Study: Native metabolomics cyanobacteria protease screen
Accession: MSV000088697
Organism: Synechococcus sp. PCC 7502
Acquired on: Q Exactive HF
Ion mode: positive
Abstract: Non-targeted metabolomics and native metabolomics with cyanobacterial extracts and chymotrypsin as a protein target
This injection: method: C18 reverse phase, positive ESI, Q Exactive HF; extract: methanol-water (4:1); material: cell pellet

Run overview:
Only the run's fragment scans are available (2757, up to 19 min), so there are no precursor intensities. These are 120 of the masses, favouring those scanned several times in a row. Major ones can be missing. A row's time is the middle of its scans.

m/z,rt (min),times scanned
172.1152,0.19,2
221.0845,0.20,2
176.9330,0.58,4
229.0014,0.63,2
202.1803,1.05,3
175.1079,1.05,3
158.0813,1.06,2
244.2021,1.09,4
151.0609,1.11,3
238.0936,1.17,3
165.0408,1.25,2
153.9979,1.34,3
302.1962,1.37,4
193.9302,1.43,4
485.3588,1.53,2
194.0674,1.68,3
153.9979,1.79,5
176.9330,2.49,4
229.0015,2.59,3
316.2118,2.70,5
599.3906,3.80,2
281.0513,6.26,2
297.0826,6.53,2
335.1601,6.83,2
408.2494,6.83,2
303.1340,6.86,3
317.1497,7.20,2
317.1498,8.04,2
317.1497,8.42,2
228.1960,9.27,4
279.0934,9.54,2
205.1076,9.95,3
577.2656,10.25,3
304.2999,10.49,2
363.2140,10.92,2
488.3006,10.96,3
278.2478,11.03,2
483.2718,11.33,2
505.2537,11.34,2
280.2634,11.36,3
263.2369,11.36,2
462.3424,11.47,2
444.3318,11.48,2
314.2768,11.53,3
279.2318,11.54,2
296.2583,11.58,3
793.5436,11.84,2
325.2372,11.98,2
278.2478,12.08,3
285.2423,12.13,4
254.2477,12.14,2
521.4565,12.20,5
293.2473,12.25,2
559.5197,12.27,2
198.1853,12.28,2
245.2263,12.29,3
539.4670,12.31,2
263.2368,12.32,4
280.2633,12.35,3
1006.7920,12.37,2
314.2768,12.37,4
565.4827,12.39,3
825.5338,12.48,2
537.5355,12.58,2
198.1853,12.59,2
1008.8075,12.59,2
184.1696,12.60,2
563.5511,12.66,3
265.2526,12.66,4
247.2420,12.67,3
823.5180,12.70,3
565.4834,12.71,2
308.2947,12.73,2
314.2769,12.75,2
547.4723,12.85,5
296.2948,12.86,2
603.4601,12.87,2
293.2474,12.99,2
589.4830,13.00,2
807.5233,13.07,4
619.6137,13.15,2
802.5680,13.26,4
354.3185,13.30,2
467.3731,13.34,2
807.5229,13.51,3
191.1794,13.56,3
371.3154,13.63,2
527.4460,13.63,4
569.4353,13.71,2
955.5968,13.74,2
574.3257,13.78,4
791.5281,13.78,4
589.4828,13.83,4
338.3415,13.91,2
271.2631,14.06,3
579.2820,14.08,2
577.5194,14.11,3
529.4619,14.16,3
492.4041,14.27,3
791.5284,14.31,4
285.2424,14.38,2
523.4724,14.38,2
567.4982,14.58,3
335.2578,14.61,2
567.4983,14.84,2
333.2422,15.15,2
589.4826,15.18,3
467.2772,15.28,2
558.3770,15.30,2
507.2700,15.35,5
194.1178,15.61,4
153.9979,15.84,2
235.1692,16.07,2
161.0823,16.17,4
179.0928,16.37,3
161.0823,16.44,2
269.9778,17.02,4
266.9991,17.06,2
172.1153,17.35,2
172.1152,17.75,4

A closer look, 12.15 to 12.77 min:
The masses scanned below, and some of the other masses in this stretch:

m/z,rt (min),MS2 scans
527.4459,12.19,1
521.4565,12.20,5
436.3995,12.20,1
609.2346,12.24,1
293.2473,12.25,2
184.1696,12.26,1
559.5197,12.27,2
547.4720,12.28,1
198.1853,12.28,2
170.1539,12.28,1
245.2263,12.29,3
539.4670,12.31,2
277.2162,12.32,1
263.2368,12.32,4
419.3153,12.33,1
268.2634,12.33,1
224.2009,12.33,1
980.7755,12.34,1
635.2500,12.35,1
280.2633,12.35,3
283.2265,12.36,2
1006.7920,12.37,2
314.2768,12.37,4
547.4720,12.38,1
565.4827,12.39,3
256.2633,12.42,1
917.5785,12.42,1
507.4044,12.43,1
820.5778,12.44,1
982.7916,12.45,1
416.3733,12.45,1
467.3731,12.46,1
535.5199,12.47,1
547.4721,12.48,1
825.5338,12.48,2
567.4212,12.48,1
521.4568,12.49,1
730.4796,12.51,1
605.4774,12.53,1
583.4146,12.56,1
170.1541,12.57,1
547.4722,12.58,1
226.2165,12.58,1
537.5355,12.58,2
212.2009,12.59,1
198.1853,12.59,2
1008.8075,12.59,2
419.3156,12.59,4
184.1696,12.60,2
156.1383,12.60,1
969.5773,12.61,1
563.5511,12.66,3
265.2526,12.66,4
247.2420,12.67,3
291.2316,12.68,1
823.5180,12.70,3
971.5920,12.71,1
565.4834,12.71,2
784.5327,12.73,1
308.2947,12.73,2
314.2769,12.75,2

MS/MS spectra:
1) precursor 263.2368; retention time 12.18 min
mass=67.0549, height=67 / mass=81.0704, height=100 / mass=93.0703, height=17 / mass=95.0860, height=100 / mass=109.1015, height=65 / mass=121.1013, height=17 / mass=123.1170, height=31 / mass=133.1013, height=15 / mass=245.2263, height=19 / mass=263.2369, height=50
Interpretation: Composition C18H31O+; not identified further. Estimated probability 1.00.
Peaks:
263.2369 C18H31O+ precursor
245.2263 C18H29+ (loss of H2O)
133.1013 C10H13+
123.1170 C9H15+
121.1013 C9H13+
109.1015 C8H13+
95.0860 C7H11+
93.0703 C7H9+
81.0704 C6H9+
67.0549 C5H7+

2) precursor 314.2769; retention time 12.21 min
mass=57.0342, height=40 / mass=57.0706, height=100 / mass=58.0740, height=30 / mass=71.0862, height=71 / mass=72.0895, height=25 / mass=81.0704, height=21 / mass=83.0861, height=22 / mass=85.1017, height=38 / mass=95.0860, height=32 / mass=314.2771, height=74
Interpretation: By mass alone: 95.0860 C7H11+, 85.1017 C6H13+, 83.0861 C6H11+, 81.0704 C6H9+, 71.0862 C5H11+. No confident formula. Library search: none.

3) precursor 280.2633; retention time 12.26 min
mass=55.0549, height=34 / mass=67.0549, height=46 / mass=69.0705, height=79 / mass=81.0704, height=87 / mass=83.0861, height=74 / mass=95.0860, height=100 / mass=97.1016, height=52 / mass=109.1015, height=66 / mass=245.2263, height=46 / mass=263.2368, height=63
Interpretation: Tentatively the lipid FA 18:2 amide (C18H33NO, [M+H]+). Estimated probability 0.66.
Peaks:
263.2368 C18H31O+ (loss of NH3)
245.2263 C18H29+ (loss of H2O + NH3)
109.1015 C8H13+
97.1016 C7H13+
95.0860 C7H11+
83.0861 C6H11+
81.0704 C6H9+
69.0705 C5H9+
67.0549 C5H7+
55.0549 C4H7+

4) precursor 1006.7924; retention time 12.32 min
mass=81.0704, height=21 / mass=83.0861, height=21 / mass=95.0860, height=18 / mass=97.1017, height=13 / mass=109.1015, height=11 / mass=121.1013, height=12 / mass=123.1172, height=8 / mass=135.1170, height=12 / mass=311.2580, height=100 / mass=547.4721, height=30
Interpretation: By mass alone: 135.1170 C10H15+, 123.1172 C9H15+, 121.1013 C9H13+, 109.1015 C8H13+, 97.1017 C7H13+, 95.0860 C7H11+, 83.0861 C6H11+, 81.0704 C6H9+. No confident formula. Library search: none.

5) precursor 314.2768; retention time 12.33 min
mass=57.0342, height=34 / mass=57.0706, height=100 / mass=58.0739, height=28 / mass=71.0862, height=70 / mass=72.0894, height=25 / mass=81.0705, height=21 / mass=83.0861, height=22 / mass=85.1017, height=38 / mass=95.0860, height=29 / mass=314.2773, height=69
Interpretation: By mass alone: 95.0860 C7H11+, 85.1017 C6H13+, 83.0861 C6H11+, 81.0705 C6H9+, 71.0862 C5H11+. No confident formula. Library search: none.

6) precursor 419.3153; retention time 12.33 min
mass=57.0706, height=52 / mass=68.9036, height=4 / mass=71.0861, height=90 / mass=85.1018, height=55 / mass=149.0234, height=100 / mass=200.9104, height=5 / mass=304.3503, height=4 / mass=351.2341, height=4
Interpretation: Candidate ion formulas, none certain: C26H43O4+, score 0.80. If right, neutral C26H42O4, [M+H]+. Assuming C26H43O4+: fragments: 149.0234 C8H5O3+, 85.1018 C6H13+, 71.0861 C5H11+, 57.0706 C4H9+. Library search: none.

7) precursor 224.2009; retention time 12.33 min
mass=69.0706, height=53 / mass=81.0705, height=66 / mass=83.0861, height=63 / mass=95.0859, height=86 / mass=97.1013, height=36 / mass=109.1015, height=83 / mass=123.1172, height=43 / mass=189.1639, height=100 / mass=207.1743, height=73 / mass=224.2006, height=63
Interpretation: Composition C14H26NO+; not identified further. Estimated probability 0.98.
Peaks:
224.2006 C14H26NO+ precursor
207.1743 C14H23O+ (loss of NH3)
189.1639 C14H21+ (loss of H2O + NH3)
123.1172 C9H15+
109.1015 C8H13+
97.1013 C7H13+
95.0859 C7H11+
83.0861 C6H11+
81.0705 C6H9+
69.0706 C5H9+

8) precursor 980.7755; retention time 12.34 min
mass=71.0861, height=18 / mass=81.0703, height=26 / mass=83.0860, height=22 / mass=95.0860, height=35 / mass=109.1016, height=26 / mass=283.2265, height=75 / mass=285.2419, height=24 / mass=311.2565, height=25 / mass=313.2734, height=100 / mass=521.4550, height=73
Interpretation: By mass alone: 109.1016 C8H13+, 95.0860 C7H11+, 83.0860 C6H11+, 81.0703 C6H9+, 71.0861 C5H11+. No confident formula. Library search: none.

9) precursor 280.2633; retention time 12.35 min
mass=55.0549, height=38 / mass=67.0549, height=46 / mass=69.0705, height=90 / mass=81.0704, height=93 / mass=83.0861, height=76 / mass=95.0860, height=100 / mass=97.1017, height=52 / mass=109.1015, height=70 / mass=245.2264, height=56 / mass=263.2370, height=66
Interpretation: Tentatively the lipid FA 18:2 amide (C18H33NO, [M+H]+). Estimated probability 0.66.
Peaks:
263.2370 C18H31O+ (loss of NH3)
245.2264 C18H29+ (loss of H2O + NH3)
109.1015 C8H13+
97.1017 C7H13+
95.0860 C7H11+
83.0861 C6H11+
81.0704 C6H9+
69.0705 C5H9+
67.0549 C5H7+
55.0549 C4H7+

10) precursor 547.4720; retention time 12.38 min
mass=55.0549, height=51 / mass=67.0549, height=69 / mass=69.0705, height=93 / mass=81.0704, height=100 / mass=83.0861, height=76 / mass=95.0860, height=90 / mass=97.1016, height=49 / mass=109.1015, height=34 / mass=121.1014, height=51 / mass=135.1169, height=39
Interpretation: Composition C35H63O4+; not identified further. Estimated probability 0.99. Class: Glycerolipids.
Peaks:
135.1169 C10H15+
121.1014 C9H13+
109.1015 C8H13+
97.1016 C7H13+
95.0860 C7H11+
83.0861 C6H11+
81.0704 C6H9+
69.0705 C5H9+
67.0549 C5H7+
55.0549 C4H7+

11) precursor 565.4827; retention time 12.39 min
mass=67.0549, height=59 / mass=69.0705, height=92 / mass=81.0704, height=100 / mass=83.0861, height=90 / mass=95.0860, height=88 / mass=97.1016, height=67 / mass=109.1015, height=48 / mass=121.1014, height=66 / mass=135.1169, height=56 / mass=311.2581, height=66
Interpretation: Likely formula C35H64O5 ([M+H]+, ion C35H65O5+). Estimated probability 0.93.
Peaks:
135.1169 C10H15+
121.1014 C9H13+
109.1015 C8H13+
97.1016 C7H13+
95.0860 C7H11+
83.0861 C6H11+
81.0704 C6H9+
69.0705 C5H9+
67.0549 C5H7+

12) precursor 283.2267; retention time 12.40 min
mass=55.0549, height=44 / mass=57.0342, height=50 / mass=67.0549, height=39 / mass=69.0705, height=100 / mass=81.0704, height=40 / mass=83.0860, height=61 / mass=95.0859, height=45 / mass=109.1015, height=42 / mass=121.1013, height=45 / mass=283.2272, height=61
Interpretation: Likely formula C17H32O4 ([M+H-H2O]+, ion C17H31O3+). Estimated probability 0.81. Class: Glycerolipids.
Peaks:
283.2272 C17H31O3+ precursor
121.1013 C9H13+
109.1015 C8H13+
95.0859 C7H11+
83.0860 C6H11+
81.0704 C6H9+
69.0705 C5H9+
67.0549 C5H7+
57.0342 C3H5O+
55.0549 C4H7+

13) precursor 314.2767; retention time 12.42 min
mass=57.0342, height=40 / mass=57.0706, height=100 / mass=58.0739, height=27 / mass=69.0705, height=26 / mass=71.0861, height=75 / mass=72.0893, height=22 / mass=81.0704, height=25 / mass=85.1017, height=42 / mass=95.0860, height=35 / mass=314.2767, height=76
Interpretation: By mass alone: 95.0860 C7H11+, 85.1017 C6H13+, 81.0704 C6H9+, 71.0861 C5H11+, 69.0705 C5H9+. No confident formula. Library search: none.

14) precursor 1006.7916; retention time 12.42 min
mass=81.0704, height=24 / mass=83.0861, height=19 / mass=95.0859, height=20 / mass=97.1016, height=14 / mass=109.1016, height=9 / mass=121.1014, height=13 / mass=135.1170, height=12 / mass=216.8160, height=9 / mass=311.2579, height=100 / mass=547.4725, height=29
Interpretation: By mass alone: 135.1170 C10H15+, 121.1014 C9H13+, 109.1016 C8H13+, 97.1016 C7H13+, 95.0859 C7H11+, 83.0861 C6H11+, 81.0704 C6H9+. No confident formula. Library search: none.

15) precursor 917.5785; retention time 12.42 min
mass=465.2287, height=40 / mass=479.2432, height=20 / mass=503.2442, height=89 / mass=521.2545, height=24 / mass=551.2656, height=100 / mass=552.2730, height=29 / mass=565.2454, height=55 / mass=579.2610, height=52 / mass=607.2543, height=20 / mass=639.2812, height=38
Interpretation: Ion formula probably C56H77N4O7+. Estimated probability 0.54.
Peaks:
579.2610 C34H35N4O5+
565.2454 C33H33N4O5+
552.2730 C30H38N3O7+
551.2656 C33H35N4O4+
521.2545 C31H37O7+
503.2442 C31H35O6+
Structure candidates for C56H76N4O7 [M+H]+, most likely first:
C=Cc1c(C)c2cc3nc(c4c5nc(cc6[nH]c(cc1[nH]2)c(C)c6CC)C(C)=C5C(=O)OC4(OC)C(=O)OC)C(CCC(=O)OCC=C(C)CCCC(C)CCCC(C)CCCC(C)C)C3C (0.27)
C=Cc1c2[nH]c(c1C)C=C1N=C(C(=C(O)C(=O)OC)C3=NC(=CC4=NC(=C2)C(C)=C4CC)C(C)=C3C(=O)OC)C(CCC(=O)OCC=C(C)CCCC(C)CCCC(C)CCCC(C)C)C1C (0.04)
something else (0.69)

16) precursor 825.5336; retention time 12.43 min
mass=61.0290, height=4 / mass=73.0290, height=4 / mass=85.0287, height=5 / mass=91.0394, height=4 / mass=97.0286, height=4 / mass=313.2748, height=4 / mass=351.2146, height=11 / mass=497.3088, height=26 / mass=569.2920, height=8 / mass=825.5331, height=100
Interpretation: By mass alone: 97.0286 C5H5O2+, 91.0394 C3H7O3+, 85.0287 C4H5O2+, 73.0290 C3H5O2+, 61.0290 C2H5O2+. No confident formula. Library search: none.

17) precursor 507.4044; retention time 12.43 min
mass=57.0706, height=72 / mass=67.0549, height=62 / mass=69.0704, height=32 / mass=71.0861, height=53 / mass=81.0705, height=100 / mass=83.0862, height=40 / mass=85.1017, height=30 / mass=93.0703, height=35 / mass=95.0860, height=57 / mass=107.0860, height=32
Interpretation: Ion formula probably C31H55O5+.
Peaks:
107.0860 C8H11+
95.0860 C7H11+
93.0703 C7H9+
85.1017 C6H13+
83.0862 C6H11+
81.0705 C6H9+
71.0861 C5H11+
69.0704 C5H9+
67.0549 C5H7+
57.0706 C4H9+

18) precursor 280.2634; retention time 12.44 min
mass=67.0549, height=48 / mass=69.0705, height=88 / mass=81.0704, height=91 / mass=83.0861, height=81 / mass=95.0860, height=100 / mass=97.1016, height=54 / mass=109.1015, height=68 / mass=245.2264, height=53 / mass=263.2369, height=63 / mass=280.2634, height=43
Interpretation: Tentatively the lipid FA 18:2 amide (C18H33NO, [M+H]+). Estimated probability 0.66.
Peaks:
280.2634 C18H34NO+ precursor
263.2369 C18H31O+ (loss of NH3)
245.2264 C18H29+ (loss of H2O + NH3)
109.1015 C8H13+
97.1016 C7H13+
95.0860 C7H11+
83.0861 C6H11+
81.0704 C6H9+
69.0705 C5H9+
67.0549 C5H7+

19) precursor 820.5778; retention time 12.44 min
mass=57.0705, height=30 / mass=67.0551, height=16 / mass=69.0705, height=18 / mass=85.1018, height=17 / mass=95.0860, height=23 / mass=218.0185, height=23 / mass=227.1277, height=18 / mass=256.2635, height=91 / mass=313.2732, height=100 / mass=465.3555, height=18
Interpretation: By mass alone: 95.0860 C7H11+, 85.1018 C6H13+, 69.0705 C5H9+, 57.0705 C4H9+. No confident formula. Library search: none.

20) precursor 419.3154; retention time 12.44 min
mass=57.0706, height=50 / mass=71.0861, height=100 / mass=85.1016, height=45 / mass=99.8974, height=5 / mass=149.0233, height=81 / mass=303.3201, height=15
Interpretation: By mass alone: 85.1016 C6H13+, 71.0861 C5H11+. No confident formula. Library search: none.

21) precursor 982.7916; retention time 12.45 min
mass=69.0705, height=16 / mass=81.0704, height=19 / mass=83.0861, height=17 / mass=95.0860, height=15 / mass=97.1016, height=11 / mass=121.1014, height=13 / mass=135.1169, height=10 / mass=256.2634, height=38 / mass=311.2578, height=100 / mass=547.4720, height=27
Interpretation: By mass alone: 135.1169 C10H15+, 121.1014 C9H13+, 97.1016 C7H13+, 95.0860 C7H11+, 83.0861 C6H11+, 81.0704 C6H9+, 69.0705 C5H9+. No confident formula. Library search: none.

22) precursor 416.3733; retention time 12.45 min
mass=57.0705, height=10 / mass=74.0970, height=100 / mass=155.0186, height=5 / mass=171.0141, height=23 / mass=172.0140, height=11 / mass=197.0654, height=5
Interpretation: Ion formula probably C24H50NO4+. Estimated probability 0.51.
Peaks:
74.0970 C4H12N+
57.0705 C4H9+

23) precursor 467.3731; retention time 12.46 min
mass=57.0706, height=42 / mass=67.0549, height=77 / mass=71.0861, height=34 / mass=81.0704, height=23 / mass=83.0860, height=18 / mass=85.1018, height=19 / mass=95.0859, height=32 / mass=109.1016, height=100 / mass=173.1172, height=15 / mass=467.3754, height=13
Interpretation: Ion formula probably C28H51O5+. Estimated probability 0.81.
Peaks:
467.3754 C28H51O5+ precursor
173.1172 C9H17O3+
109.1016 C8H13+
95.0859 C7H11+
85.1018 C6H13+
83.0860 C6H11+
81.0704 C6H9+
71.0861 C5H11+
67.0549 C5H7+
57.0706 C4H9+

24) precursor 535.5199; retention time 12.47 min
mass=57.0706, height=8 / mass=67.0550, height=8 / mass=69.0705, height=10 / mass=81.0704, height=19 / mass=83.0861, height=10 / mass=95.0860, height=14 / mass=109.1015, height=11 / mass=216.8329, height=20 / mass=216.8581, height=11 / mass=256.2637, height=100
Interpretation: Ion formula probably C34H67N2O2+. Another ion of the same compound would help confirm this. Estimated probability 0.62.
Peaks:
256.2637 C16H34NO+
109.1015 C8H13+
95.0860 C7H11+
83.0861 C6H11+
81.0704 C6H9+
69.0705 C5H9+
67.0550 C5H7+
57.0706 C4H9+

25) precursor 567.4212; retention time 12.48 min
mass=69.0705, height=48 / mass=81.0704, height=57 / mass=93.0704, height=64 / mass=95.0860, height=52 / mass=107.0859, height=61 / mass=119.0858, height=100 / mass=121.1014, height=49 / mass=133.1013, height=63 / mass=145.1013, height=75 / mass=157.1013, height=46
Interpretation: Composition C40H55O2+; not identified further. Estimated probability 1.00.
Peaks:
157.1013 C12H13+
145.1013 C11H13+
133.1013 C10H13+
121.1014 C9H13+
119.0858 C9H11+
107.0859 C8H11+
95.0860 C7H11+
93.0704 C7H9+
81.0704 C6H9+
69.0705 C5H9+

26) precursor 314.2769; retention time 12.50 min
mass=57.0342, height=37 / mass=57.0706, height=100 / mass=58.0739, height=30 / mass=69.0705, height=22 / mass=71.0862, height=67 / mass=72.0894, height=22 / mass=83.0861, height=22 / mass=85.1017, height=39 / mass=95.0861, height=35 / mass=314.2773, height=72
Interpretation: Probably MG 16:0, C19H38O4, as [M+H-H2O]+. What was isolated is the M+1 isotope of that ion. Estimated probability 0.72.

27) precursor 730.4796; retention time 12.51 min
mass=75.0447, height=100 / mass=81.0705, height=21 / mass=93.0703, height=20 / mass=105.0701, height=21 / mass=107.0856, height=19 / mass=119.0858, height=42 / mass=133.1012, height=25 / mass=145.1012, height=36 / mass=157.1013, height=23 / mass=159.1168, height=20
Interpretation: By mass alone: 157.1013 C12H13+, 145.1012 C11H13+, 133.1012 C10H13+, 119.0858 C9H11+, 107.0856 C8H11+, 105.0701 C8H9+, 93.0703 C7H9+, 81.0705 C6H9+, 75.0447 C3H7O2+. No confident formula. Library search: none.

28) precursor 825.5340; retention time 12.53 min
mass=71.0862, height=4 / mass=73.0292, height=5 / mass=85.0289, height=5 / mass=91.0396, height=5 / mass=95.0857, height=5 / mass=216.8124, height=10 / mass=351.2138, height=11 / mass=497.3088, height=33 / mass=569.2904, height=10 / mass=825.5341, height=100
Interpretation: By mass alone: 95.0857 C7H11+, 91.0396 C3H7O3+, 85.0289 C4H5O2+, 71.0862 C5H11+. No confident formula. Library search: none.

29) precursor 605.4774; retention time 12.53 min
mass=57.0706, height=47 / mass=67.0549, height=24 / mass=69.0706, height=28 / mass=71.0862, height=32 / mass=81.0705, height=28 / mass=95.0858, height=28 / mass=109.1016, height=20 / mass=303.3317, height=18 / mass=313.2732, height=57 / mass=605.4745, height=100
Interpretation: By mass alone: 109.1016 C8H13+, 95.0858 C7H11+, 81.0705 C6H9+, 71.0862 C5H11+, 69.0706 C5H9+, 67.0549 C5H7+. No confident formula. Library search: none.

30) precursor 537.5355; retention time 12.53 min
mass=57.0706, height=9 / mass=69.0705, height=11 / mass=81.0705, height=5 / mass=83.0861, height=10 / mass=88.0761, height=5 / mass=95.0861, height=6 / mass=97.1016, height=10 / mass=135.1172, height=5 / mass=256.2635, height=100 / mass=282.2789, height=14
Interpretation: Composition C34H69N2O2+; not identified further. Estimated probability 0.90.
Peaks:
256.2635 C16H34NO+
135.1172 C10H15+
97.1016 C7H13+
95.0861 C7H11+
88.0761 C4H10NO+
83.0861 C6H11+
81.0705 C6H9+
69.0705 C5H9+
57.0706 C4H9+

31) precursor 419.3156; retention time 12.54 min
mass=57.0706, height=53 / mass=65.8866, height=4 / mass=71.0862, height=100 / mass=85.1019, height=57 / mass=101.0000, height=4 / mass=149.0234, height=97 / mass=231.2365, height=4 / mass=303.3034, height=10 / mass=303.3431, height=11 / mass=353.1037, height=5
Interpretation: Candidate ion formulas, none certain: C26H43O4+, score 0.85. If right, neutral C26H42O4, [M+H]+. Assuming C26H43O4+: assigned product ions: 149.0234 C8H5O3+, 85.1019 C6H13+, 71.0862 C5H11+, 57.0706 C4H9+. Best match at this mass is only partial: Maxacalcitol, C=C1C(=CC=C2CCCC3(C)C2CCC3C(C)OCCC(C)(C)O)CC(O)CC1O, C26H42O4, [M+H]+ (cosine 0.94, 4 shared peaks).

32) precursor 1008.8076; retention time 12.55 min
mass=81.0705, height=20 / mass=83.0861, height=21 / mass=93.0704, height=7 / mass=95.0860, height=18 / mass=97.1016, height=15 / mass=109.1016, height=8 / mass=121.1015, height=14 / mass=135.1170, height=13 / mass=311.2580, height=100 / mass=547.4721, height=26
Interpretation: By mass alone: 135.1170 C10H15+, 121.1015 C9H13+, 109.1016 C8H13+, 97.1016 C7H13+, 95.0860 C7H11+, 93.0704 C7H9+, 83.0861 C6H11+, 81.0705 C6H9+. No confident formula. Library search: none.

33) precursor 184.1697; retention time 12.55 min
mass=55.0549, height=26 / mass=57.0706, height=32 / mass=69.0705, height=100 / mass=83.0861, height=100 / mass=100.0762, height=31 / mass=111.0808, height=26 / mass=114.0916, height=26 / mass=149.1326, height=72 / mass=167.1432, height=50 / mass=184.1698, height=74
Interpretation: Composition C11H22NO+; not identified further. Estimated probability 0.99.
Peaks:
184.1698 C11H22NO+ precursor
167.1432 C11H19O+ (loss of NH3)
149.1326 C11H17+ (loss of H2O + NH3)
114.0916 C6H12NO+ (loss of C5H10)
111.0808 C7H11O+ (loss of C4H11N)
100.0762 C5H10NO+ (loss of C6H12)
83.0861 C6H11+
69.0705 C5H9+
57.0706 C4H9+
55.0549 C4H7+
Structure candidates for C11H23NO2 [M+H-H2O]+, most likely first:
3-hydroxyundecanamide, CCCCCCCCC(O)CC(N)=O (0.23)
something else (0.77)

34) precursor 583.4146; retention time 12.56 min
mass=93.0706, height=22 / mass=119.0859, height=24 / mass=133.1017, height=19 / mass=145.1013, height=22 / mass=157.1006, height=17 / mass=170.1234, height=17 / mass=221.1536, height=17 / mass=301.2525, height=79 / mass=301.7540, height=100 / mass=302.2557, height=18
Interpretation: Ion formula probably C40H55O3+.

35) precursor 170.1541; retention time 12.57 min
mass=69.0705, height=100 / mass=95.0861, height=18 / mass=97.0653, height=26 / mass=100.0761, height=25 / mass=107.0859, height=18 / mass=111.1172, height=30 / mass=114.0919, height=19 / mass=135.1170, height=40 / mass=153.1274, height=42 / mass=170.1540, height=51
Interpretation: Composition C10H20NO+; not identified further. Estimated probability 1.00.
Peaks:
170.1540 C10H20NO+ precursor
153.1274 C10H17O+ (loss of NH3)
135.1170 C10H15+ (loss of H2O + NH3)
114.0919 C6H12NO+ (loss of C4H8)
111.1172 C8H15+ (loss of C2H5NO)
107.0859 C8H11+
100.0761 C5H10NO+ (loss of C5H10)
97.0653 C6H9O+ (loss of C4H11N)
95.0861 C7H11+ (loss of C3H9NO)
69.0705 C5H9+

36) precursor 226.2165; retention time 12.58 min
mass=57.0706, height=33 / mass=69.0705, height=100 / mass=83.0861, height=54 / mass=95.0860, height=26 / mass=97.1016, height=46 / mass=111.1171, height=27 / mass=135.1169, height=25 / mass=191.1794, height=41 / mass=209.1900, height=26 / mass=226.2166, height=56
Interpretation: Composition C14H28NO+; not identified further. Estimated probability 1.00.
Peaks:
226.2166 C14H28NO+ precursor
209.1900 C14H25O+ (loss of NH3)
191.1794 C14H23+ (loss of H2O + NH3)
111.1171 C8H15+
97.1016 C7H13+
95.0860 C7H11+
83.0861 C6H11+
69.0705 C5H9+
57.0706 C4H9+

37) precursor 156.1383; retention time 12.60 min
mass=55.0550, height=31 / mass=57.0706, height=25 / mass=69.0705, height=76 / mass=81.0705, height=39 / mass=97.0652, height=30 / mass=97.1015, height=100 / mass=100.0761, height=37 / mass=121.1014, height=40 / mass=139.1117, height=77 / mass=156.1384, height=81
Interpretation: Composition C9H18NO+; not identified further. Estimated probability 0.99.
Peaks:
156.1384 C9H18NO+ precursor
139.1117 C9H15O+ (loss of NH3)
121.1014 C9H13+ (loss of H2O + NH3)
100.0761 C5H10NO+ (loss of C4H8)
97.1015 C7H13+ (loss of C2H5NO)
97.0652 C6H9O+ (loss of C3H9N)
81.0705 C6H9+ (loss of C3H9NO)
69.0705 C5H9+ (loss of C4H9NO)
57.0706 C4H9+ (loss of C5H9NO)
55.0550 C4H7+

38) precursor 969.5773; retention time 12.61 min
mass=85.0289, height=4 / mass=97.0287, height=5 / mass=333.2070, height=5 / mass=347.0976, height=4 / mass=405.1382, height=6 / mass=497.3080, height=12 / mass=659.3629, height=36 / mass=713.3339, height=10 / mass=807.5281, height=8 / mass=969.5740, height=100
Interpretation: Ion formula probably C49H86NaO17+. Estimated probability 0.61.
Peaks:
969.5740 C49H86NaO17+ precursor
807.5281 C45H75O12+
659.3629 C31H56NaO13+
497.3080 C34H41O3+
405.1382 C15H26NaO11+
347.0976 C14H19O10+
333.2070 C20H29O4+
97.0287 C5H5O2+
85.0289 C4H5O2+

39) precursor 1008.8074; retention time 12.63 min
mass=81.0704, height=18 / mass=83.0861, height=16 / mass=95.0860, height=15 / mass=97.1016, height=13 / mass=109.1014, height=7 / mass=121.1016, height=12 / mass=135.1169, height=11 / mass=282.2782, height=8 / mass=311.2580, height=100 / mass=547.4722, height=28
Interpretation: By mass alone: 135.1169 C10H15+, 121.1016 C9H13+, 109.1014 C8H13+, 97.1016 C7H13+, 95.0860 C7H11+, 83.0861 C6H11+, 81.0704 C6H9+. No confident formula. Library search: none.

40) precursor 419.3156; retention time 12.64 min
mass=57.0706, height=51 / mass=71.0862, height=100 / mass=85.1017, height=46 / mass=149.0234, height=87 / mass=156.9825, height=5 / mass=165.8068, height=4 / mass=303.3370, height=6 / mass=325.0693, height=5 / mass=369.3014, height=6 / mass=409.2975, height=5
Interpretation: By mass alone: 149.0234 C8H5O3+, 85.1017 C6H13+, 71.0862 C5H11+. Often a marker: 149.0234 (phthalate); isomers are possible. No confident formula. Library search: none.

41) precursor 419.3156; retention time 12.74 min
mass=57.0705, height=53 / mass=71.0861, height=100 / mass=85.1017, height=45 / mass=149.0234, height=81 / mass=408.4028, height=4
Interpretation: By mass alone: 149.0234 C8H5O3+, 85.1017 C6H13+, 71.0861 C5H11+. Often a marker: 149.0234 (phthalate); isomers are possible. No confident formula. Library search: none.

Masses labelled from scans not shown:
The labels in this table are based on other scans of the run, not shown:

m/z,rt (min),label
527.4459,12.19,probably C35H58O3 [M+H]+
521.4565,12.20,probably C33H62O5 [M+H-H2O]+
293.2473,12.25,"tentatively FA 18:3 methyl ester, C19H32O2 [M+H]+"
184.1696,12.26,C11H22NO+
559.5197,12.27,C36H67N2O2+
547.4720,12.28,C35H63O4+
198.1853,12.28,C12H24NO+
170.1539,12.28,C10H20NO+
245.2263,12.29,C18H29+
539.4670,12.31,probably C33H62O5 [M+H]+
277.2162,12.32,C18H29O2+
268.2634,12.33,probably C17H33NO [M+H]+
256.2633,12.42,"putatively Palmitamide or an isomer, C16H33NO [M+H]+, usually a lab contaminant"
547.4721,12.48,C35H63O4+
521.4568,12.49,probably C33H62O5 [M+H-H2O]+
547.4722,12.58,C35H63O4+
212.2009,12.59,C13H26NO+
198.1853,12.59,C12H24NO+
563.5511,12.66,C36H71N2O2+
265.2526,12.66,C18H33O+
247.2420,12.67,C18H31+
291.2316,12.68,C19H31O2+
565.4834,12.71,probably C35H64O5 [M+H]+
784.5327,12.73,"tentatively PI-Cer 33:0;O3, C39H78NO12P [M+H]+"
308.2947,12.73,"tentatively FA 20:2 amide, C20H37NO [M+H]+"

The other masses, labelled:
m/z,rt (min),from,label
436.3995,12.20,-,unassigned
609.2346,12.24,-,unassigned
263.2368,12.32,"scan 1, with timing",probably [M+H-NH3]+ of the molecule that gives 280.2633 (tentatively FA 18:2 amide)
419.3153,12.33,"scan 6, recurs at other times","unassigned (perhaps background, or a peak's tail)"
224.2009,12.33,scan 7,C14H26NO+
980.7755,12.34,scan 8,unassigned
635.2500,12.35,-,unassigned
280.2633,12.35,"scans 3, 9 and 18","tentatively FA 18:2 amide, C18H33NO [M+H]+"
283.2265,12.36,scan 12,probably C17H32O4 [M+H-H2O]+
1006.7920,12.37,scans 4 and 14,unassigned
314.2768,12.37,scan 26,perhaps an isotope peak of C19H37O3+
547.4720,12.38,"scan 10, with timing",probably [M+H-H2O]+ of the molecule that gives 565.4827 (C35H64O5)
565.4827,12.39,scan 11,probably C35H64O5 [M+H]+
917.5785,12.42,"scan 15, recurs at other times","tentatively C56H77N4O7+ (perhaps background, or a peak's tail)"
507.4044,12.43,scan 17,tentatively C31H55O5+
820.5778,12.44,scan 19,unassigned
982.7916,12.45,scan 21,unassigned
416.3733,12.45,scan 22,tentatively C24H50NO4+
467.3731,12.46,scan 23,tentatively C28H51O5+
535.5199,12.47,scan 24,tentatively C34H67N2O2+
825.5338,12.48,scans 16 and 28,unassigned
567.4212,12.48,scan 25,C40H55O2+
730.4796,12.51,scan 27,unassigned
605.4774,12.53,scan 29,unassigned
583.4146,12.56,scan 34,tentatively C40H55O3+
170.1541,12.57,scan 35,C10H20NO+
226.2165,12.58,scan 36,C14H28NO+
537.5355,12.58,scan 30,C34H69N2O2+
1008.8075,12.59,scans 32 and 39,unassigned
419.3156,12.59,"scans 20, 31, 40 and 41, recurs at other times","unassigned (perhaps background, or a peak's tail)"
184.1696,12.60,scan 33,C11H22NO+
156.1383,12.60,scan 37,C9H18NO+
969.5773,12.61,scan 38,tentatively C49H86NaO17+
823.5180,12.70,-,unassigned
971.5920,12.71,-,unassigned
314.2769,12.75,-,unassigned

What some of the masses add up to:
- At 12.35 min, 2 masses probably come from one molecule, tentatively FA 18:2 amide (C18H33NO): 280.2633 [M+H]+ and 263.2368 [M+H-NH3]+.
- At 12.39 min, 2 masses probably come from one molecule, C35H64O5: 565.4827 [M+H]+ and 547.4720 [M+H-H2O]+.